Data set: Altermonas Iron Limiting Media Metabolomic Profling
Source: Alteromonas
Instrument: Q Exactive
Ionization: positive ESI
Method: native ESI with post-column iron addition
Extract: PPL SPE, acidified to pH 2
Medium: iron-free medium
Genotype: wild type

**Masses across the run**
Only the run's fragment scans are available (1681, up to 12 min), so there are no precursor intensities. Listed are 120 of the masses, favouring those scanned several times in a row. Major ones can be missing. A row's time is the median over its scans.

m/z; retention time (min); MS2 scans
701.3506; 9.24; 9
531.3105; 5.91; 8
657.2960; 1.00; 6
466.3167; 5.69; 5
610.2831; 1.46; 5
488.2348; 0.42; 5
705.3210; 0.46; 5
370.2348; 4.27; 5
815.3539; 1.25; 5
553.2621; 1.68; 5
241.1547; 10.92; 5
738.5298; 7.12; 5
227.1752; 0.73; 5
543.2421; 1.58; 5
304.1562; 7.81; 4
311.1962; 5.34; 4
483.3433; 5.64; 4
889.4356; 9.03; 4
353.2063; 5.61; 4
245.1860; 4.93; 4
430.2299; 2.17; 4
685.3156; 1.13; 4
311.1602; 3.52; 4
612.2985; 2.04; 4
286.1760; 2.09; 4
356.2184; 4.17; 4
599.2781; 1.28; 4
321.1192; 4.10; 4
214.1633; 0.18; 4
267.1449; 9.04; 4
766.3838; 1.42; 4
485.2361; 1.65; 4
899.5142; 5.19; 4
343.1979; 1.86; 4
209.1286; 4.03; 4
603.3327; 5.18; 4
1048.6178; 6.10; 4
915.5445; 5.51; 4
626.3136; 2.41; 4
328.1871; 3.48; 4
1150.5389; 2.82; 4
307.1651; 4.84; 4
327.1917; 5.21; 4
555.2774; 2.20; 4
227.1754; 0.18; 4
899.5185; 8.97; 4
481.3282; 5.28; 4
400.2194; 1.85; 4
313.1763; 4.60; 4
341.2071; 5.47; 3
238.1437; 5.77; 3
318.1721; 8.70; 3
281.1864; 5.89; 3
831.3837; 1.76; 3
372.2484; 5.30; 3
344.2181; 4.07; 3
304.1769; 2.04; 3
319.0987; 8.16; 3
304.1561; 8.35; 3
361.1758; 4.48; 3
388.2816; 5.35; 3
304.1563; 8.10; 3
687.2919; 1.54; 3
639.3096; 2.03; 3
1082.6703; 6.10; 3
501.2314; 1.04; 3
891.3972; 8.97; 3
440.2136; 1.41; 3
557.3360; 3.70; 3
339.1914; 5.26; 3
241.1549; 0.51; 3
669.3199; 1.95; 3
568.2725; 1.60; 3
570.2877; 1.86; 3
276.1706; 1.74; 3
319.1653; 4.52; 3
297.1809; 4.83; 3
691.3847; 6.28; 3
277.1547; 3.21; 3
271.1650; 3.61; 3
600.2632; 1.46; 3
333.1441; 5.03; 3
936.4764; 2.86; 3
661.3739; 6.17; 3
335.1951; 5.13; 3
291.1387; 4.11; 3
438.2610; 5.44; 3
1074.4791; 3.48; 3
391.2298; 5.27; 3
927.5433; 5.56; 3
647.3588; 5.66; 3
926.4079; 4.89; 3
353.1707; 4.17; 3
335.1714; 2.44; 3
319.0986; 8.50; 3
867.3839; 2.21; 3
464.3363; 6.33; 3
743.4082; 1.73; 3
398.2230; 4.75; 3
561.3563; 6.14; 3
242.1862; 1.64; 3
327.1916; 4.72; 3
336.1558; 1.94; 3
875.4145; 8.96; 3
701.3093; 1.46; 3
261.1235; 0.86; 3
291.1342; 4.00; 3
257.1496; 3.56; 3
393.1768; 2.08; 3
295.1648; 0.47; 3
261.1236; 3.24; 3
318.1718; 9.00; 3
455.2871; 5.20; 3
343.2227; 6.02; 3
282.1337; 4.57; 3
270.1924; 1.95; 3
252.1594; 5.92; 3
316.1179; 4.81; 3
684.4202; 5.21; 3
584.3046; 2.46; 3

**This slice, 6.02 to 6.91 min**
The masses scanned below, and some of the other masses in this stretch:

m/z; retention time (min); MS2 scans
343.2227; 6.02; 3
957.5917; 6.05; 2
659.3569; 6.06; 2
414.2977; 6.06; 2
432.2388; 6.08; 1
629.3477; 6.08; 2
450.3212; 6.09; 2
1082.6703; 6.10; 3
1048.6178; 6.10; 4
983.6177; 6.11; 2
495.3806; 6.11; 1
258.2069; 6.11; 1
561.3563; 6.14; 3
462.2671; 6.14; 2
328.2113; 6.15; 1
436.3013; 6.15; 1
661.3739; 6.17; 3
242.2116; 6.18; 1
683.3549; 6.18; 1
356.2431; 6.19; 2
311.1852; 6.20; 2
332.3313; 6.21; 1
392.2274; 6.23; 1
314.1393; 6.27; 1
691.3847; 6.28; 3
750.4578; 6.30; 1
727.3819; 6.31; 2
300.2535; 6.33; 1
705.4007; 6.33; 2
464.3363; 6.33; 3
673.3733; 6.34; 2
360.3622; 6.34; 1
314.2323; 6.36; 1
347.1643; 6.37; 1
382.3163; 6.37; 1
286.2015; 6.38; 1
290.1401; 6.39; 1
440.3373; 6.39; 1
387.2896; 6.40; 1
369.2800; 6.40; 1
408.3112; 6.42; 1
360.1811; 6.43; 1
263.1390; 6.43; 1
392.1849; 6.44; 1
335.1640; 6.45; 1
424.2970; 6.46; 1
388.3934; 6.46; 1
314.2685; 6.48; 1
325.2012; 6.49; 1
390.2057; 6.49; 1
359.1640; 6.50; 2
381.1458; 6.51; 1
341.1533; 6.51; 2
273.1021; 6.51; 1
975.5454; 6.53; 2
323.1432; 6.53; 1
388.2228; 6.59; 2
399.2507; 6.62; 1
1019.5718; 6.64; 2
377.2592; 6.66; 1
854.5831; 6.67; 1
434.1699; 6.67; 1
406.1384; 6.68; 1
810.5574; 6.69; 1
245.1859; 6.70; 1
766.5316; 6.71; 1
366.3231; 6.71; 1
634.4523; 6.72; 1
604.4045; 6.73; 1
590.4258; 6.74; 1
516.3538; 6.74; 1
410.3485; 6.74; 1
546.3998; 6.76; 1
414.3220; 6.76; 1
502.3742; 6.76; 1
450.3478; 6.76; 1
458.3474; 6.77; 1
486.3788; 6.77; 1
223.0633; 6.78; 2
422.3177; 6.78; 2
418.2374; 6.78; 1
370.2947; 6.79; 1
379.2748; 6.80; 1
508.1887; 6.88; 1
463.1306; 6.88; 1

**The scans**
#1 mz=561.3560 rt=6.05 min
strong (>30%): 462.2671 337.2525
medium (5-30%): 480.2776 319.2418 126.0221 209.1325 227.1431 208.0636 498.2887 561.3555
Ion C28H53N2O7S+, likely [M+NH4]+ of C28H49NO7S; structure open.
Annotated peaks:
  m/z 561.3555 C28H53N2O7S+ (precursor)
  m/z 498.2887 C26H44NO6S+
  m/z 480.2776 C26H42NO5S+
  m/z 462.2671 C26H40NO4S+
  m/z 337.2525 C16H37N2O3S+
  m/z 319.2418 C16H35N2O2S+
  m/z 227.1431 C16H19O+
  m/z 208.0636 C7H14NO4S+
  m/z 126.0221 C2H8NO3S+

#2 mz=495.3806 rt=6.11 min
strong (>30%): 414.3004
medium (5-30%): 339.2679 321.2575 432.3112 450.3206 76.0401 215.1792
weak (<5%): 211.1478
Ion C28H51N2O5+, likely [M+NH4]+ of C28H47NO5; structure open.
Structure candidates for C28H47NO5 [M+NH4]+, most likely first:
  CCOC(=O)CNC(=O)CCC(C)C1CCC2C3CCC4CC(O)CCC4(C)C3CC(O)C12C, p=0.06
  CCOC(=O)CNC(=O)CCC(C)C1CCC2C3C(O)CC4CC(O)CCC4(C)C3CCC12C, p=0.06
  CCOC1CCC2(C)C(C1)CC(O)C1C2CCC2(C)C(C(C)CCC(=O)NCC(=O)O)CCC12 (in silico), p=0.03
  something else, p=0.85
Annotated peaks:
  m/z 450.3206 C26H44NO5+ (C2H7N lost)
  m/z 432.3112 C26H42NO4+
  m/z 414.3004 C26H40NO3+
  m/z 215.1792 C16H23+
  m/z 211.1478 C16H19+
  m/z 76.0401 C2H6NO2+

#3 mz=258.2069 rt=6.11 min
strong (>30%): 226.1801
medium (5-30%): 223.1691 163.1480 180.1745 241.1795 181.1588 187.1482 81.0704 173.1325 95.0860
The ion is C14H28NO3+. Class: Fatty Acyls.
Annotated peaks:
  m/z 241.1795 C14H25O3+ (NH3 lost)
  m/z 226.1801 C13H24NO2+ (CH4O lost)
  m/z 223.1691 C14H23O2+ (H2O + NH3 lost)
  m/z 187.1482 C14H19+
  m/z 181.1588 C12H21O+ (C2H7NO2 lost)
  m/z 180.1745 C12H22N+ (C2H6O3 lost)
  m/z 173.1325 C13H17+
  m/z 163.1480 C12H19+
  m/z 95.0860 C7H11+
  m/z 81.0704 C6H9+

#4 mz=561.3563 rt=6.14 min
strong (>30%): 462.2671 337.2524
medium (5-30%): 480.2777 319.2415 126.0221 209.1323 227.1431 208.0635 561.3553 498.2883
Ion C28H53N2O7S+, likely [M+NH4]+ of C28H49NO7S; structure open.
Annotated peaks:
  m/z 561.3553 C28H53N2O7S+ (precursor)
  m/z 498.2883 C26H44NO6S+
  m/z 480.2777 C26H42NO5S+
  m/z 462.2671 C26H40NO4S+
  m/z 337.2524 C16H37N2O3S+
  m/z 319.2415 C16H35N2O2S+
  m/z 227.1431 C16H19O+
  m/z 208.0635 C7H14NO4S+
  m/z 126.0221 C2H8NO3S+

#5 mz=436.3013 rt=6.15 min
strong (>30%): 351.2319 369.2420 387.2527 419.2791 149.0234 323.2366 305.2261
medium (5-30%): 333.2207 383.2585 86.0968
Low-mass fragments fit 86.0968 C5H12N+.

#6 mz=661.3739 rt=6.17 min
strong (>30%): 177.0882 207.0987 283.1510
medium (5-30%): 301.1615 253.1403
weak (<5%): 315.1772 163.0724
Ranked ion formulas (unconfirmed): C38H54NaO8+, score 0.12.

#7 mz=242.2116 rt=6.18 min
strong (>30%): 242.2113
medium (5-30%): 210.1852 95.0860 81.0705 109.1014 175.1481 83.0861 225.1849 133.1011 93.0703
The ion is C14H28NO2+.
Annotated peaks:
  m/z 242.2113 C14H28NO2+ (precursor)
  m/z 225.1849 C14H25O2+ (NH3 lost)
  m/z 210.1852 C13H24NO+ (CH4O lost)
  m/z 175.1481 C13H19+
  m/z 133.1011 C10H13+
  m/z 109.1014 C8H13+
  m/z 95.0860 C7H11+
  m/z 93.0703 C7H9+
  m/z 83.0861 C6H11+
  m/z 81.0705 C6H9+

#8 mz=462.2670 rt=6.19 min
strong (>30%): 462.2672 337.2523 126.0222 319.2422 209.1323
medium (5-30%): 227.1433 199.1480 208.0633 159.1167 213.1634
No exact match. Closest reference: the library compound, CC(CCC(=O)NCCS(=O)(=O)O)C1CCC2C3CCC4CCCCC4(C)C3CC(O)C12C ([M+H-H2O]+ 466.2986), shifted by -4.0313 (-H4). Ion formula C26H40NO4S+. The link is tentative.
Annotated peaks:
  m/z 462.2672 C26H40NO4S+ (precursor)
  m/z 337.2523 C24H33O+
  m/z 319.2422 C24H31+
  m/z 227.1433 C16H19O+
  m/z 213.1634 C16H21+
  m/z 209.1323 C16H17+
  m/z 208.0633 C7H14NO4S+
  m/z 199.1480 C15H19+
  m/z 159.1167 C12H15+
  m/z 126.0222 C2H8NO3S+

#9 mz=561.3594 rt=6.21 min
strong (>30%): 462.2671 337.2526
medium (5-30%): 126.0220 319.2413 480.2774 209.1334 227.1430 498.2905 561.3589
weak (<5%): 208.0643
Ion C28H53N2O7S+, likely [M+NH4]+ of C28H49NO7S; structure open.
Structure candidates for C28H49NO7S [M+NH4]+, most likely first:
  CCOC1CCC2(C)C(C1)CC(O)C1C2CC(O)C2(C)C(C(C)CCC(=O)NCCS(=O)(=O)O)CCC12 (in silico), p=0.07
  CCOC1CC2CC(O)CCC2(C)C2CC(O)C3(C)C(C(C)CCC(=O)NCCS(=O)(=O)O)CCC3C12 (in silico), p=0.06
  something else, p=0.87
Annotated peaks:
  m/z 561.3589 C28H53N2O7S+ (precursor)
  m/z 498.2905 C26H44NO6S+
  m/z 480.2774 C26H42NO5S+
  m/z 462.2671 C26H40NO4S+
  m/z 337.2526 C16H37N2O3S+
  m/z 319.2413 C16H35N2O2S+
  m/z 227.1430 C16H19O+
  m/z 209.1334 C16H17+
  m/z 208.0643 C7H14NO4S+
  m/z 126.0220 C2H8NO3S+

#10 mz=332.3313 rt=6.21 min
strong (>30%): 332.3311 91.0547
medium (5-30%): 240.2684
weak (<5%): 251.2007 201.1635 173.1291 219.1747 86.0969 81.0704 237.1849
[M]+ of C23H42N; probably Benzyl-dimethyl-tetradecylammonium, CCCCCCCCCCCCCC[N+](C)(C)Cc1ccccc1 or a near isomer.
Annotated peaks:
  m/z 332.3311 C23H42N+ (precursor)
  m/z 240.2684 C16H34N+ (C7H8 lost)
  m/z 91.0547 C7H7+
  m/z 86.0969 C5H12N+
  m/z 81.0704 C6H9+

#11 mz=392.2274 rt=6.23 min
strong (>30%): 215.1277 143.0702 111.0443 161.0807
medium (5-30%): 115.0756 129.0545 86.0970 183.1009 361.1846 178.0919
Ion C18H34NO8+, likely [M+NH4]+ of C18H30O8; structure open.
Structure candidates for C18H30O8 [M+NH4]+, most likely first:
  COC(=O)CCCCC(=O)OCCCCOC(=O)CCCCC(=O)OC, p=0.31
  something else, p=0.69
Annotated peaks:
  m/z 361.1846 C17H29O8+ (CH5N lost)
  m/z 215.1277 C11H19O4+
  m/z 183.1009 C10H15O3+
  m/z 161.0807 C7H13O4+
  m/z 143.0702 C7H11O3+
  m/z 129.0545 C6H9O3+
  m/z 115.0756 C6H11O2+
  m/z 111.0443 C6H7O2+

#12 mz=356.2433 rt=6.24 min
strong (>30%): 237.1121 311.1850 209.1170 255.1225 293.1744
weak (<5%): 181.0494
Ion C19H34NO5+, likely [M+NH4]+ of C19H30O5; structure open.
Annotated peaks:
  m/z 311.1850 C17H27O5+ (C2H7N lost)
  m/z 293.1744 C17H25O4+
  m/z 255.1225 C13H19O5+
  m/z 209.1170 C12H17O3+
  m/z 181.0494 C9H9O4+

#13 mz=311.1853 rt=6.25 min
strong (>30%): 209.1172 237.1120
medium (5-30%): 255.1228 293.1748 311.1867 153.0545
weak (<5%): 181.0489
Ion formula probably C17H27O5+.
Annotated peaks:
  m/z 311.1867 C17H27O5+ (precursor)
  m/z 293.1748 C17H25O4+ (H2O lost)
  m/z 255.1228 C13H19O5+ (C4H8 lost)
  m/z 237.1120 C13H17O4+ (C4H10O lost)
  m/z 209.1172 C12H17O3+
  m/z 181.0489 C9H9O4+
  m/z 153.0545 C8H9O3+

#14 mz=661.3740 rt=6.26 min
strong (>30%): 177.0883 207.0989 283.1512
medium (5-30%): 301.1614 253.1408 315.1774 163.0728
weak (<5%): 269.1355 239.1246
Ranked ion formulas (unconfirmed): C31H58NaO13+, score 0.21; C38H54NaO8+, score 0.12.

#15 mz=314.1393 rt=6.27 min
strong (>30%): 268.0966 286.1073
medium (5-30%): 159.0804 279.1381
[M+H]+ of C18H19NO4, probably Coumarin 314, CCOC(=O)c1cc2cc3c4c(c2oc1=O)CCCN4CCC3. Class: Coumarins and derivatives.
Structure candidates for C18H19NO4 [M+H]+, most likely first:
  Coumarin 314, CCOC(=O)c1cc2cc3c4c(c2oc1=O)CCCN4CCC3, p=0.88
  something else, p=0.12
Annotated peaks:
  m/z 286.1073 C16H16NO4+ (C2H4 lost)
  m/z 268.0966 C16H14NO3+ (C2H6O lost)
  m/z 159.0804 C11H11O+

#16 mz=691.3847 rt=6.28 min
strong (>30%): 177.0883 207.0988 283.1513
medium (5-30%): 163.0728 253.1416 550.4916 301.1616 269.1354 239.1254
Ranked ion formulas (unconfirmed): C32H60NaO14+, score 0.09.

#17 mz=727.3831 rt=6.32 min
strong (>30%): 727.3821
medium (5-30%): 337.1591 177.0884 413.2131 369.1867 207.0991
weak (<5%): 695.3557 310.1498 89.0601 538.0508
Neutral losses: CH4O to 695.3557. Low-mass fragments fit 89.0601 C4H9O2+.

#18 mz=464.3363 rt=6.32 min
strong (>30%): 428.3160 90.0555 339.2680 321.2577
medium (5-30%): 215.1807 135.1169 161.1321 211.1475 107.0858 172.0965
Level 2: Ala-DCA | C27H45NO5 | [M+H]+ | CC(NC(=O)CCC(C)C1CCC2C3CCC4CC(O)CCC4(C)C3CC(O)C12C)C(=O)O Could also be Ala-HDCA (CC(NC(=O)CCC(C)C1CCC2C3CC(O)C4CC(O)CCC4(C)C3CCC12C)C(=O)O).
Annotated peaks:
  m/z 428.3160 C27H42NO3+ (2 H2O lost)
  m/z 339.2680 C24H35O+
  m/z 321.2577 C24H33+
  m/z 215.1807 C16H23+
  m/z 211.1475 C16H19+
  m/z 172.0965 C8H14NO3+
  m/z 161.1321 C12H17+
  m/z 135.1169 C10H15+
  m/z 107.0858 C8H11+
  m/z 90.0555 C3H8NO2+

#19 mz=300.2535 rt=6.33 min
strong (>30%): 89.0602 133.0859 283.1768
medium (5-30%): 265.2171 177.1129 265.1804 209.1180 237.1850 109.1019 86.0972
Ion formula probably C17H34NO3+.
Annotated peaks:
  m/z 265.2171 C17H29O2+ (H2O + NH3 lost)
  m/z 237.1850 C15H25O2+
  m/z 109.1019 C8H13+
  m/z 86.0972 C5H12N+

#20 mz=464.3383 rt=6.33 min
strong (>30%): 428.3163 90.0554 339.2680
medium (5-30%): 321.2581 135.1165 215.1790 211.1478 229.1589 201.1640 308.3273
Level 2: Ala-DCA | C27H45NO5 | [M+H]+ | CC(NC(=O)CCC(C)C1CCC2C3CCC4CC(O)CCC4(C)C3CC(O)C12C)C(=O)O The isomer Ala-HDCA (CC(NC(=O)CCC(C)C1CCC2C3CC(O)C4CC(O)CCC4(C)C3CCC12C)C(=O)O) fits about as well.
Annotated peaks:
  m/z 428.3163 C27H42NO3+ (2 H2O lost)
  m/z 339.2680 C24H35O+
  m/z 321.2581 C24H33+
  m/z 229.1589 C16H21O+
  m/z 215.1790 C16H23+
  m/z 211.1478 C16H19+
  m/z 201.1640 C15H21+
  m/z 135.1165 C10H15+
  m/z 90.0554 C3H8NO2+

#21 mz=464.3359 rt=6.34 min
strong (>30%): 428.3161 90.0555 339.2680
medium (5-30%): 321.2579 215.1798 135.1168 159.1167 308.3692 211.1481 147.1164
[M+H]+ of Ala-DCA (C27H45NO5); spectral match. CC(NC(=O)CCC(C)C1CCC2C3CCC4CC(O)CCC4(C)C3CC(O)C12C)C(=O)O Ambiguous: Ala-HDCA (CC(NC(=O)CCC(C)C1CCC2C3CC(O)C4CC(O)CCC4(C)C3CCC12C)C(=O)O) fits too.
Annotated peaks:
  m/z 428.3161 C27H42NO3+ (2 H2O lost)
  m/z 339.2680 C24H35O+
  m/z 321.2579 C24H33+
  m/z 215.1798 C16H23+
  m/z 211.1481 C16H19+
  m/z 159.1167 C12H15+
  m/z 147.1164 C11H15+
  m/z 135.1168 C10H15+
  m/z 90.0555 C3H8NO2+

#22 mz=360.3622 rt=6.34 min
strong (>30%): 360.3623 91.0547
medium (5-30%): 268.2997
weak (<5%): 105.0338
Cetalkonium, CCCCCCCCCCCCCCCC[N+](C)(C)Cc1ccccc1 or a close isomer (C25H46N, [M]+).
Annotated peaks:
  m/z 360.3623 C25H46N+ (precursor)
  m/z 268.2997 C18H38N+ (C7H8 lost)
  m/z 91.0547 C7H7+

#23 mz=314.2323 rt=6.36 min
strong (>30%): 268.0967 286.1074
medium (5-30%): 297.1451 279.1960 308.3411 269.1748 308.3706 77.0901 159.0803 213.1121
Ion formula probably C17H32NO4+. Much of the strong signal is not assigned to this ion.

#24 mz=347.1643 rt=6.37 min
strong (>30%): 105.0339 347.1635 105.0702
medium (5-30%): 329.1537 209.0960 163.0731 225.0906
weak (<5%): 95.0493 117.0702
The ion is C23H23O3+.
Annotated peaks:
  m/z 347.1635 C23H23O3+ (precursor)
  m/z 329.1537 C23H21O2+ (H2O lost)
  m/z 225.0906 C15H13O2+
  m/z 209.0960 C15H13O+
  m/z 117.0702 C9H9+
  m/z 105.0702 C8H9+
  m/z 105.0339 C7H5O+
  m/z 95.0493 C6H7O+

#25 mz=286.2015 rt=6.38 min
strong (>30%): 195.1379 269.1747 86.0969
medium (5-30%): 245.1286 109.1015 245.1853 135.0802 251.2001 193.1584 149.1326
The ion is C15H28NO4+.
Annotated peaks:
  m/z 269.1747 C15H25O4+ (NH3 lost)
  m/z 195.1379 C12H19O2+ (C3H9NO2 lost)
  m/z 193.1584 C13H21O+ (C2H7NO3 lost)
  m/z 149.1326 C11H17+
  m/z 135.0802 C9H11O+
  m/z 109.1015 C8H13+

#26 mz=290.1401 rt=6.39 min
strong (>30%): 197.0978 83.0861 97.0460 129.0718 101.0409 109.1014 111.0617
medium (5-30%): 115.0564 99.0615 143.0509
Low-mass fragments fit 109.1014 C8H13+, 83.0861 C6H11+.

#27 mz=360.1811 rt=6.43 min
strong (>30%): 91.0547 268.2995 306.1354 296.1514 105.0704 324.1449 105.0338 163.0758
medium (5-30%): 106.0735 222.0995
Low-mass fragments fit 105.0704 C8H9+, 91.0547 C7H7+. Possible markers: 91.0547 (benzyl or tropylium).

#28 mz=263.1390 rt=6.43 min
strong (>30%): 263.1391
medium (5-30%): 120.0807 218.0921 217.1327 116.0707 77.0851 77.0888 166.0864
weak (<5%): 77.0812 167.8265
Ion C14H19N2O3+, likely [M+H]+ of C14H18N2O3; structure open.
Annotated peaks:
  m/z 263.1391 C14H19N2O3+ (precursor)
  m/z 217.1327 C13H17N2O+ (CH2O2 lost)
  m/z 166.0864 C9H12NO2+ (C5H7NO lost)
  m/z 120.0807 C8H10N+
  m/z 116.0707 C5H10NO2+

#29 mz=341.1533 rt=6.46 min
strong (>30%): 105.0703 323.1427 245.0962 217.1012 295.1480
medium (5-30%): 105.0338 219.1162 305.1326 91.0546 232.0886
The ion is C24H21O2+.
Annotated peaks:
  m/z 323.1427 C24H19O+ (H2O lost)
  m/z 305.1326 C24H17+ (2 H2O lost)
  m/z 295.1480 C23H19+ (CH2O2 lost)
  m/z 245.0962 C18H13O+ (C6H8O lost)
  m/z 232.0886 C17H12O+•
  m/z 219.1162 C17H15+
  m/z 217.1012 C17H13+
  m/z 105.0703 C8H9+
  m/z 105.0338 C7H5O+
  m/z 91.0546 C7H7+

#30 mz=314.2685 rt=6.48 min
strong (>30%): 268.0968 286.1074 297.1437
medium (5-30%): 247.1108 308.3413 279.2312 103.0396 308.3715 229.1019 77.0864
Ion formula probably C18H36NO3+. Much of the strong signal is not assigned to this ion.

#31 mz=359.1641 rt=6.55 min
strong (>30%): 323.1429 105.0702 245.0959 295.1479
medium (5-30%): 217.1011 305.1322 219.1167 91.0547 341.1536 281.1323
The ion is C24H23O3+.
Annotated peaks:
  m/z 341.1536 C24H21O2+ (H2O lost)
  m/z 323.1429 C24H19O+ (2 H2O lost)
  m/z 305.1322 C24H17+ (3 H2O lost)
  m/z 295.1479 C23H19+ (CH2O2 + H2O lost)
  m/z 281.1323 C22H17+ (C2H6O3 lost)
  m/z 245.0959 C18H13O+
  m/z 219.1167 C17H15+
  m/z 217.1011 C17H13+
  m/z 105.0702 C8H9+
  m/z 91.0547 C7H7+

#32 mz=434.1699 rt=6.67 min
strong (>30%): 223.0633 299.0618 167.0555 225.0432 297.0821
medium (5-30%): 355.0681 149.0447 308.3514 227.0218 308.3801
Reads as siloxane background ion.

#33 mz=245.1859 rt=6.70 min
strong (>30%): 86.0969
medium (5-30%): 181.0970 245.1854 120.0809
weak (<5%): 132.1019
Ion C12H25N2O3+, likely [M+H]+ of C12H24N2O3; structure open. Class: Carboxylic acids and derivatives.
Annotated peaks:
  m/z 245.1854 C12H25N2O3+ (precursor)
  m/z 132.1019 C6H14NO2+
  m/z 120.0809 C8H10N+
  m/z 86.0969 C5H12N+

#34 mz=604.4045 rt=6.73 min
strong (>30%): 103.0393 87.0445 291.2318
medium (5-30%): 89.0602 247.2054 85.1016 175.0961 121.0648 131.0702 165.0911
Tentatively CCCCCCCCCc1ccc(OCCOCCOCCOCCOCCOCCOCCOCC(=O)O)cc1 or a related isomer (C31H54O10, [M+NH4]+). Class: Phenol ethers.
Structure candidates for C31H54O10 [M+NH4]+, most likely first:
  CCCCCCCCCc1ccc(OCCOCCOCCOCCOCCOCCOCCOCC(=O)O)cc1, p=0.39
  CCC(C)CCC(CC)c1ccc(OCCOCCOCCOCCOCCOCCOCCOCC(=O)O)cc1, p=0.05
  CCCCCCC(C)(C)c1ccc(OCCOCCOCCOCCOCCOCCOCCOCC(=O)O)cc1 (in silico), p=0.03
  something else, p=0.53
Annotated peaks:
  m/z 291.2318 C19H31O2+
  m/z 247.2054 C17H27O+
  m/z 175.0961 C8H15O4+
  m/z 165.0911 C10H13O2+
  m/z 131.0702 C6H11O3+
  m/z 121.0648 C8H9O+
  m/z 103.0393 C4H7O3+
  m/z 89.0602 C4H9O2+
  m/z 87.0445 C4H7O2+
  m/z 85.1016 C6H13+

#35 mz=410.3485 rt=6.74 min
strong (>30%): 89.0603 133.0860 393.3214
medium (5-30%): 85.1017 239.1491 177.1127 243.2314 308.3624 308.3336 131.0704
Tentatively 2-[2-[2-[2-(2-undecoxyethoxy)ethoxy]ethoxy]ethoxy]ethanol, CCCCCCCCCCCOCCOCCOCCOCCOCCO or a related isomer (C21H44O6, [M+NH4]+). Class: Organooxygen compounds.
Annotated peaks:
  m/z 393.3214 C21H45O6+ (NH3 lost)
  m/z 239.1491 C10H23O6+
  m/z 131.0704 C6H11O3+
  m/z 85.1017 C6H13+

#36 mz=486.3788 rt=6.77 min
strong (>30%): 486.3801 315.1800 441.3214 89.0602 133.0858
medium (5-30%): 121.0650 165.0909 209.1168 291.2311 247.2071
Ion C27H52NO6+, likely [M+NH4]+ of C27H48O6; structure open.
Annotated peaks:
  m/z 486.3801 C27H52NO6+ (precursor)
  m/z 441.3214 C25H45O6+ (C2H7N lost)
  m/z 315.1800 C16H27O6+
  m/z 247.2071 C17H27O+
  m/z 209.1168 C12H17O3+
  m/z 165.0909 C10H13O2+
  m/z 121.0650 C8H9O+

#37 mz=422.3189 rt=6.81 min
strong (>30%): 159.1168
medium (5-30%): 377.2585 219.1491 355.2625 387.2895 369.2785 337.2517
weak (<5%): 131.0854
The ion is C27H40N3O+.
Annotated peaks:
  m/z 377.2585 C25H33N2O+ (C2H7N lost)
  m/z 337.2517 C24H33O+ (C3H7N3 lost)
  m/z 219.1491 C13H19N2O+
  m/z 159.1168 C12H15+
  m/z 131.0854 C10H11+

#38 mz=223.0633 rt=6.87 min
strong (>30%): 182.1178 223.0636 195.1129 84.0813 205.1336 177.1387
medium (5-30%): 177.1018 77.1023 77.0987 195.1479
Low-mass fragments fit 84.0813 C5H10N+. Possible markers: 84.0813 (lysine or pipecolate immonium).

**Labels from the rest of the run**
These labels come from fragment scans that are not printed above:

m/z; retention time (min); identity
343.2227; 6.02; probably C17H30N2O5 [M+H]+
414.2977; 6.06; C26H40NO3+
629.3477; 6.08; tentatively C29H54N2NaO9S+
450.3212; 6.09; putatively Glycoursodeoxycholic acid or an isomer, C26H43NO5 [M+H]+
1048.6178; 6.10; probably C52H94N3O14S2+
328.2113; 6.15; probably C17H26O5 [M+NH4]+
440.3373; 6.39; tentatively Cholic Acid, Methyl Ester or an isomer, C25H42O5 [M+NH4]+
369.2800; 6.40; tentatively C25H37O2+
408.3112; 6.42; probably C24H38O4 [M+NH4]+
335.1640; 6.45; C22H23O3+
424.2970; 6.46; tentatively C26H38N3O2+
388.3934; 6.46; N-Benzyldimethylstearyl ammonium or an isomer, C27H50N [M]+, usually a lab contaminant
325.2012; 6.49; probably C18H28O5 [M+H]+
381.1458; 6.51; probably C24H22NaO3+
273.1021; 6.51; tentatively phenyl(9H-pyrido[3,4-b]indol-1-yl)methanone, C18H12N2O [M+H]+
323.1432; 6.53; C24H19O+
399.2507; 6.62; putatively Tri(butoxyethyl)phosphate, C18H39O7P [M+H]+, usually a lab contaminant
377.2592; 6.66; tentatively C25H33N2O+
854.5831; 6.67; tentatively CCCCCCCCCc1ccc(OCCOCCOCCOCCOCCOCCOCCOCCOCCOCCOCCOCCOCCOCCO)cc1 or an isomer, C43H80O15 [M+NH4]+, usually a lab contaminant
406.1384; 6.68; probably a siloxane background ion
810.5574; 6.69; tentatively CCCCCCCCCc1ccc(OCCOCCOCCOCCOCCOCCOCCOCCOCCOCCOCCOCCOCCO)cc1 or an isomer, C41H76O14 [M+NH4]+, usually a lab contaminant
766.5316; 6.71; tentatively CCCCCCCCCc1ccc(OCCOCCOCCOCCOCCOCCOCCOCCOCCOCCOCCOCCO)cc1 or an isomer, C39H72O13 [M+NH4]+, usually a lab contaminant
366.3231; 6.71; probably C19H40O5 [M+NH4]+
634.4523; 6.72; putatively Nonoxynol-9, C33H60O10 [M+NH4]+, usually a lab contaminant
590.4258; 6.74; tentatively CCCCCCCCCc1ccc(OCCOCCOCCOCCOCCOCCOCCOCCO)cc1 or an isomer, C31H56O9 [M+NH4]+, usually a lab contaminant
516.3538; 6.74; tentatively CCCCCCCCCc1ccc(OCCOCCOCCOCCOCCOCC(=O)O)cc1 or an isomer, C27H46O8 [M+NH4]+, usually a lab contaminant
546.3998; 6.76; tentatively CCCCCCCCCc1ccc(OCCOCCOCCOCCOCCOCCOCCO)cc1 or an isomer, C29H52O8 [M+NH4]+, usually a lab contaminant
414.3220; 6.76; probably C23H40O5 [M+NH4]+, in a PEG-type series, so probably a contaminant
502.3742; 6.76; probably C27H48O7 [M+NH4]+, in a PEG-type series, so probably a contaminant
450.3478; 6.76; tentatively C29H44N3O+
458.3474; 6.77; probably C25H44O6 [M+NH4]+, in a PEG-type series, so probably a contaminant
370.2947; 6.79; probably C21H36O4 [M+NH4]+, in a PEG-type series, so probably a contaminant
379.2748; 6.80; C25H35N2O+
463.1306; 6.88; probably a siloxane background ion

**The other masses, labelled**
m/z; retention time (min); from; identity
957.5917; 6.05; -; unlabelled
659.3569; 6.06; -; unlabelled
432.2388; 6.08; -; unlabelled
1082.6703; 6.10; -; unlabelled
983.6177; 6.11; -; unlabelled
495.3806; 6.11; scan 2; probably C28H47NO5 [M+NH4]+
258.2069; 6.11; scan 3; C14H28NO3+
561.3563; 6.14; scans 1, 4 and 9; probably C28H49NO7S [M+NH4]+
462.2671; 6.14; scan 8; C26H40NO4S+
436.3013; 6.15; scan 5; unlabelled
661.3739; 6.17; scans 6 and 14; unlabelled
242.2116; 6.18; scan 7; C14H28NO2+
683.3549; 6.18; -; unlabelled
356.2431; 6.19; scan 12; probably C19H30O5 [M+NH4]+
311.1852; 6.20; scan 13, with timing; probably [M+H]+ of the molecule that gives 328.2113 (C17H26O5)
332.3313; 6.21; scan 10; likely Benzyl-dimethyl-tetradecylammonium or an isomer, C23H42N [M]+, usually a lab contaminant
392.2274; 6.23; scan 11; probably C18H30O8 [M+NH4]+
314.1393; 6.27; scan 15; likely Coumarin 314, C18H19NO4 [M+H]+, usually a lab contaminant
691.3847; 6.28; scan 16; unlabelled
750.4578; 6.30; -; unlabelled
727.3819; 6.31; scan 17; unlabelled
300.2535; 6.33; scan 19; tentatively C17H34NO3+
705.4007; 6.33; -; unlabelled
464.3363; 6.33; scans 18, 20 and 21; putatively Ala-DCA or an isomer, C27H45NO5 [M+H]+
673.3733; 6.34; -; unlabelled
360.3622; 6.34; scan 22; Cetalkonium or an isomer, C25H46N [M]+, usually a lab contaminant
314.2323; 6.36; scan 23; tentatively C17H32NO4+ (the spectrum may be mixed)
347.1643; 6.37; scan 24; C23H23O3+
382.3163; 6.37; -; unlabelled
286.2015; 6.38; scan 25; C15H28NO4+
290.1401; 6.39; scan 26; unlabelled
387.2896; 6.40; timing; probably [M+H-2H2O]+ of the molecule that gives 440.3373 (tentatively Cholic Acid, Methyl Ester or an isomer)
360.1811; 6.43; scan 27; unlabelled
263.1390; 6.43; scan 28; probably C14H18N2O3 [M+H]+
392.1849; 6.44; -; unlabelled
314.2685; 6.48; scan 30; tentatively C18H36NO3+ (the spectrum may be mixed)
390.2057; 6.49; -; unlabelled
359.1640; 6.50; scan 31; C24H23O3+
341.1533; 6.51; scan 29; C24H21O2+
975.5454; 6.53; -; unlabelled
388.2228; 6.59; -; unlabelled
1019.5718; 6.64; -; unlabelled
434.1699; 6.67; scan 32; probably a siloxane background ion
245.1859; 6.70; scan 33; probably C12H24N2O3 [M+H]+
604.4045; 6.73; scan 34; tentatively CCCCCCCCCc1ccc(OCCOCCOCCOCCOCCOCCOCCOCC(=O)O)cc1 or an isomer, C31H54O10 [M+NH4]+, usually a lab contaminant
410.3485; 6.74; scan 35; tentatively 2-[2-[2-[2-(2-undecoxyethoxy)ethoxy]ethoxy]ethoxy]ethanol or an isomer, C21H44O6 [M+NH4]+, usually a lab contaminant
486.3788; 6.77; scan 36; probably C27H48O6 [M+NH4]+
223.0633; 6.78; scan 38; unlabelled
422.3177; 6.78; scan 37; C27H40N3O+
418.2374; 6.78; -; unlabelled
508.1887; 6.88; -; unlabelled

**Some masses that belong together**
- At 6.15 min, 2 masses probably come from one molecule, C17H26O5: 328.2113 [M+NH4]+ and 311.1852 [M+H]+.
- At 6.39 min, 2 masses probably come from one molecule, tentatively Cholic Acid, Methyl Ester or an isomer (C25H42O5): 440.3373 [M+NH4]+ and 387.2896 [M+H-2H2O]+.